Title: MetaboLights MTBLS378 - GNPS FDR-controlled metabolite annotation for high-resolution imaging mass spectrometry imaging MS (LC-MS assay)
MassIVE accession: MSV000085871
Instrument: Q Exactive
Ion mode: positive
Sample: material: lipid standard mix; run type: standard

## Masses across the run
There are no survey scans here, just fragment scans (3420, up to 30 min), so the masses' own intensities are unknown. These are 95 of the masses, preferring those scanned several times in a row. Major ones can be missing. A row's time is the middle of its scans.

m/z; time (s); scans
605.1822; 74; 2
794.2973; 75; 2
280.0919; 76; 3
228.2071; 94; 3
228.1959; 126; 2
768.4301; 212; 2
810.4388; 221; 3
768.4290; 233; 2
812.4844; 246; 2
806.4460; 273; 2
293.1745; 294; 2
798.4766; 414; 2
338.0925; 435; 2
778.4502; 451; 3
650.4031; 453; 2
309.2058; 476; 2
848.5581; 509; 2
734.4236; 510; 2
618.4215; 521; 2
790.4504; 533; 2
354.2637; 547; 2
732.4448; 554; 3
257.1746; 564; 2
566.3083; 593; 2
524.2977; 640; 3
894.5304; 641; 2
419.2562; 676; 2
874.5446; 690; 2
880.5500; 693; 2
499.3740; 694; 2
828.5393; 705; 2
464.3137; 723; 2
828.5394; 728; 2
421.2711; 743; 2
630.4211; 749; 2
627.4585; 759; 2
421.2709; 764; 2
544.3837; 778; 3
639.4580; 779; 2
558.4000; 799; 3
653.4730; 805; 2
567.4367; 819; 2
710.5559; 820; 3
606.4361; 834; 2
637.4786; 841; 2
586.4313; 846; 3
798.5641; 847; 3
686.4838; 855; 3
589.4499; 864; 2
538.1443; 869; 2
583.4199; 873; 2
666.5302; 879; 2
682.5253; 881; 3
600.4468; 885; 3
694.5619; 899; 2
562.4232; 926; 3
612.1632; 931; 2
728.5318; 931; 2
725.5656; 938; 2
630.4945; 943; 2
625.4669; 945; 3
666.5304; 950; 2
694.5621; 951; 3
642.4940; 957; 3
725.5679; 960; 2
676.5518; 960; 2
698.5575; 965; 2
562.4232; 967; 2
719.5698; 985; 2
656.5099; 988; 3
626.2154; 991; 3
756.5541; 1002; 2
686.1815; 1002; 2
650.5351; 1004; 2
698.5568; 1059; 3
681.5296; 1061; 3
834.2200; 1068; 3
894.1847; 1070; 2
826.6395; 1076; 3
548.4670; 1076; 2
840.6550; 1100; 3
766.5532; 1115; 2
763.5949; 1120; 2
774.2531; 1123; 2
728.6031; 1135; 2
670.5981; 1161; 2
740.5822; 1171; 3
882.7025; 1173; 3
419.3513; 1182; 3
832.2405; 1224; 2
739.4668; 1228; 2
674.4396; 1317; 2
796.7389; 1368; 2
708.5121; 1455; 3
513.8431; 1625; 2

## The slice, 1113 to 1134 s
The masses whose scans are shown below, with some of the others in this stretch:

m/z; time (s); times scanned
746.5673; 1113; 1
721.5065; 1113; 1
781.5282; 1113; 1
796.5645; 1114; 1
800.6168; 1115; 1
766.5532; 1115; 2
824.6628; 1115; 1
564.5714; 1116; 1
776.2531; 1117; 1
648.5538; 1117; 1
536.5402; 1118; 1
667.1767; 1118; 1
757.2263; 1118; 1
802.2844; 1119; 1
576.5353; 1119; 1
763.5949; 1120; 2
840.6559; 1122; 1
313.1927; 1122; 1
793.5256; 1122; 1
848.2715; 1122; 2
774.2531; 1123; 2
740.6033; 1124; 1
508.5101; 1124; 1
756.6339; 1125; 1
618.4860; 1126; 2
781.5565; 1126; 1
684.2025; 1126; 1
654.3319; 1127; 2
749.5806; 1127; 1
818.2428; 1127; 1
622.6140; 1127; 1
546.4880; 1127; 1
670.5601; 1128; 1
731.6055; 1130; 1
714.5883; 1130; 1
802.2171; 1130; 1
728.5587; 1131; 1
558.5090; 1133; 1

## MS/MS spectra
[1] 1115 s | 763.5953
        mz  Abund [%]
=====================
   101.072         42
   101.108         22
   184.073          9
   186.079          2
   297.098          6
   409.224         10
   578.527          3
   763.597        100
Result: Small ions: 101.108 C5H13N2+, 101.072 C4H9N2O+.

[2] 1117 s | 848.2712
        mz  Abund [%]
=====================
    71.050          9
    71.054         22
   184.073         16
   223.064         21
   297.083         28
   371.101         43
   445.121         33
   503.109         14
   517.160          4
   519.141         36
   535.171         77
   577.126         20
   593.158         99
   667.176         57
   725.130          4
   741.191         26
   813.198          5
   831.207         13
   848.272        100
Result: Reads as siloxane background ion. This scan alone may not settle the call. Confidence 0.93.

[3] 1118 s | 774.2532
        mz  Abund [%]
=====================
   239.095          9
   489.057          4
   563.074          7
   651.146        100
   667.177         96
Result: Reads as siloxane background ion. This scan alone may not settle the call. Confidence 0.93.

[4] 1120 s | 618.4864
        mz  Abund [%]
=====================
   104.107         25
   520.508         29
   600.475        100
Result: Mass differences fit H2O to 600.475, H3PO4 to 520.508. Candidate ion formulas, none certain: C34H69NO6P+, score 0.82. The first would be C34H68NO6P as [M+H]+. Under C34H69NO6P+: peaks explained: 600.475 C34H67NO5P+, 520.508 C34H66NO2+, 104.107 C5H14NO+.

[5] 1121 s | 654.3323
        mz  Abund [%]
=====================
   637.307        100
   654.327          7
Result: Best ion formula, uncertain: C33H54NO8P2+. This scan alone may not settle the call. Confidence 0.64.
Ranked candidates for C33H50O8P2 [M+NH4]+:
- 0.34 CC(C)(C)c1ccc(OP2(=O)OCC3(CO2)COP(=O)(Oc2ccc(C(C)(C)C)cc2C(C)(C)C)OC3)c(C(C)(C)C)c1
- 0.66 none of these
Assigned peaks:
- m/z 637.307 C33H51O8P2+ (loss of NH3)
- m/z 654.327 C33H54NO8P2+ (precursor)

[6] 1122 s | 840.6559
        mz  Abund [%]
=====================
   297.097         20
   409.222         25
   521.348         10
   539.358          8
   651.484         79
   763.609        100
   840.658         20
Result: Best ion formula, uncertain: C48H90NO10+. This scan alone may not settle the call. Confidence 0.52.
Assigned peaks:
- m/z 297.097 C14H17O7+
- m/z 409.222 C22H33O7+
- m/z 539.358 C30H51O8+
- m/z 651.484 C38H67O8+ (loss of C10H23NO2)
- m/z 763.609 C46H83O8+ (loss of C2H7NO2)
- m/z 840.658 C48H90NO10+ (precursor)

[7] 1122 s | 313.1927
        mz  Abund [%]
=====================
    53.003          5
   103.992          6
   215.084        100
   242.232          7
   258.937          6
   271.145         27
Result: Ion C17H30O3P+, likely [M+H]+ of C17H29O3P; structure open. Confidence 0.72. Class: Benzene and substituted derivatives.
Assigned peaks:
- m/z 215.084 C10H16O3P+ (loss of C7H14)
- m/z 271.145 C14H24O3P+ (loss of C3H6)

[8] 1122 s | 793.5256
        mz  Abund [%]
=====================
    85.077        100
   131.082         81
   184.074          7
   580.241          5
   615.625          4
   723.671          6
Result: Small ions: 131.082 C5H11N2O2+, 85.077 C4H9N2+.

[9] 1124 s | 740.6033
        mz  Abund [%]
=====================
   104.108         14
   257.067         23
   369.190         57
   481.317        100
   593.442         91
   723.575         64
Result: Mass differences fit NH3 to 723.575. Small ions: 104.108 C5H14NO+.

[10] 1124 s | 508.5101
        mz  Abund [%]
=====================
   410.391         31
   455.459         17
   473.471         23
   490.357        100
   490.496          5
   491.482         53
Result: Mass differences fit NH3 to 491.482, H2O + NH3 to 473.471.

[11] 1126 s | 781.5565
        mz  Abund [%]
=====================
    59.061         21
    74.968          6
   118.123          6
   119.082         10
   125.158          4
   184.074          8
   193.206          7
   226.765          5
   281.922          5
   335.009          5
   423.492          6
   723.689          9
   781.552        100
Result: Small ions: 119.082 C4H11N2O2+, 118.123 C6H16NO+.

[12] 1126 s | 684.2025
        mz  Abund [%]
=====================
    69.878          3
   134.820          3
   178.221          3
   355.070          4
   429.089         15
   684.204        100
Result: Reads as siloxane background ion. This scan alone may not settle the call. Confidence 0.93.

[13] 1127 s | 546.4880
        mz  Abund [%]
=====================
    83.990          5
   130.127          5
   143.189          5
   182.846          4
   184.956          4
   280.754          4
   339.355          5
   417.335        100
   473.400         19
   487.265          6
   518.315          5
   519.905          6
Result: Candidate ion formulas, none certain: C35H64NO3+, score 0.17.

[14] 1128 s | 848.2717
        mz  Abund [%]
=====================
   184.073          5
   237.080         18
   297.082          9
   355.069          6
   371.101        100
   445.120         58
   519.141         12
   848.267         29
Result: Reads as siloxane background ion. This scan alone may not settle the call. Confidence 0.93.

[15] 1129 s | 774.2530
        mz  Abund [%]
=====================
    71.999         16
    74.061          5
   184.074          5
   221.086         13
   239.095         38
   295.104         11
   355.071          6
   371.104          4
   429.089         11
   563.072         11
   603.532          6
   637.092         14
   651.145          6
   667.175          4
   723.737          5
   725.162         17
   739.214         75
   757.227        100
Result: Reads as siloxane background ion. This scan alone may not settle the call. Confidence 0.93.

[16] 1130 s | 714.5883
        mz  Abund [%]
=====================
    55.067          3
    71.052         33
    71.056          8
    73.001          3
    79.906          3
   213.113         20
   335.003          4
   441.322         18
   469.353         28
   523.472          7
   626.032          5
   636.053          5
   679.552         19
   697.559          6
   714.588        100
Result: Best ion formula, uncertain: C41H80NO8+. This scan alone may not settle the call. Confidence 0.72.
Assigned peaks:
- m/z 213.113 C11H17O4+
- m/z 441.322 C25H45O6+
- m/z 469.353 C27H49O6+
- m/z 523.472 C33H63O4+ (loss of C8H17NO4)
- m/z 679.552 C41H75O7+ (loss of H2O + NH3)
- m/z 714.588 C41H80NO8+ (precursor)

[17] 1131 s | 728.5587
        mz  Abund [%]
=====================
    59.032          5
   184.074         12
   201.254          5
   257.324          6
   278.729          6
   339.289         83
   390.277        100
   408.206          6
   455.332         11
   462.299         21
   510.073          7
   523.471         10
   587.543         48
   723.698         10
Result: The ion is C41H79NO7P+. Confidence 1.00. Class: Glycerophospholipids.
Assigned peaks:
- m/z 339.289 C21H39O3+
- m/z 390.277 C20H41NO4P+
- m/z 462.299 C23H45NO6P+
- m/z 523.471 C33H63O4+
- m/z 587.543 C39H71O3+ (loss of C2H8NO4P)

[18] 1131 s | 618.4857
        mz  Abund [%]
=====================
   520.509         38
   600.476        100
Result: Candidate ion formulas, none certain: C34H69NO6P+, score 0.61. The first would be C34H68NO6P as [M+H]+. Under C34H69NO6P+: fragment formulas: 600.476 C34H67NO5P+, 520.509 C34H66NO2+.

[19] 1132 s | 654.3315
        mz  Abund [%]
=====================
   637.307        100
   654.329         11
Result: Best ion formula, uncertain: C33H54NO8P2+. This scan alone may not settle the call. Confidence 0.57.
Ranked candidates for C33H50O8P2 [M+NH4]+:
- 0.34 CC(C)(C)c1ccc(OP2(=O)OCC3(CO2)COP(=O)(Oc2ccc(C(C)(C)C)cc2C(C)(C)C)OC3)c(C(C)(C)C)c1
- 0.66 none of these
Assigned peaks:
- m/z 637.307 C33H51O8P2+ (loss of NH3)
- m/z 654.329 C33H54NO8P2+ (precursor)

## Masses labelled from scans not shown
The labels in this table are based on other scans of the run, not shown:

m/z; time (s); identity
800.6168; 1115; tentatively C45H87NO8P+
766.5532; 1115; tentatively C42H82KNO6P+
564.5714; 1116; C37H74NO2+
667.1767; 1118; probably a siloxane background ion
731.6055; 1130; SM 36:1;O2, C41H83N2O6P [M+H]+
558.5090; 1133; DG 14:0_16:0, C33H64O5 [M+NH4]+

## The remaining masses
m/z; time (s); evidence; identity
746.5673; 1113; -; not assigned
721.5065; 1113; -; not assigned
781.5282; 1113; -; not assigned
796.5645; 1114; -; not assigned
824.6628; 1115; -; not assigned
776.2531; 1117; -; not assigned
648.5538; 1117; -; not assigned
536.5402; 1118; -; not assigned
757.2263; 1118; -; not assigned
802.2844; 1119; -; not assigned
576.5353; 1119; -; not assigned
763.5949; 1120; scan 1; not assigned
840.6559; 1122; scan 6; tentatively C48H90NO10+
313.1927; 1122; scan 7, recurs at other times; probably C17H29O3P [M+H]+ (perhaps background, or a peak's tail)
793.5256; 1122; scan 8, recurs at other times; not assigned (perhaps background, or a peak's tail)
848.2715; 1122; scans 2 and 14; probably a siloxane background ion
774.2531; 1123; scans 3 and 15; probably a siloxane background ion
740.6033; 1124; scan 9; not assigned
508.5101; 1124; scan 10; not assigned
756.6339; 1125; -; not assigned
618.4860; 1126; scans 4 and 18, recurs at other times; not assigned (perhaps background, or a peak's tail)
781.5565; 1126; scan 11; not assigned
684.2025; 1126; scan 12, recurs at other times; probably a siloxane background ion (perhaps background, or a peak's tail)
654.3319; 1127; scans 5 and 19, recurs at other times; tentatively C33H54NO8P2+ (perhaps background, or a peak's tail)
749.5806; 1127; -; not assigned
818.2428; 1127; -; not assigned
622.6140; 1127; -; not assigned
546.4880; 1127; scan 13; not assigned
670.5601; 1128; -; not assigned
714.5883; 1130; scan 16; tentatively C41H80NO8+
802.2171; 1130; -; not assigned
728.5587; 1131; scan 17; C41H79NO7P+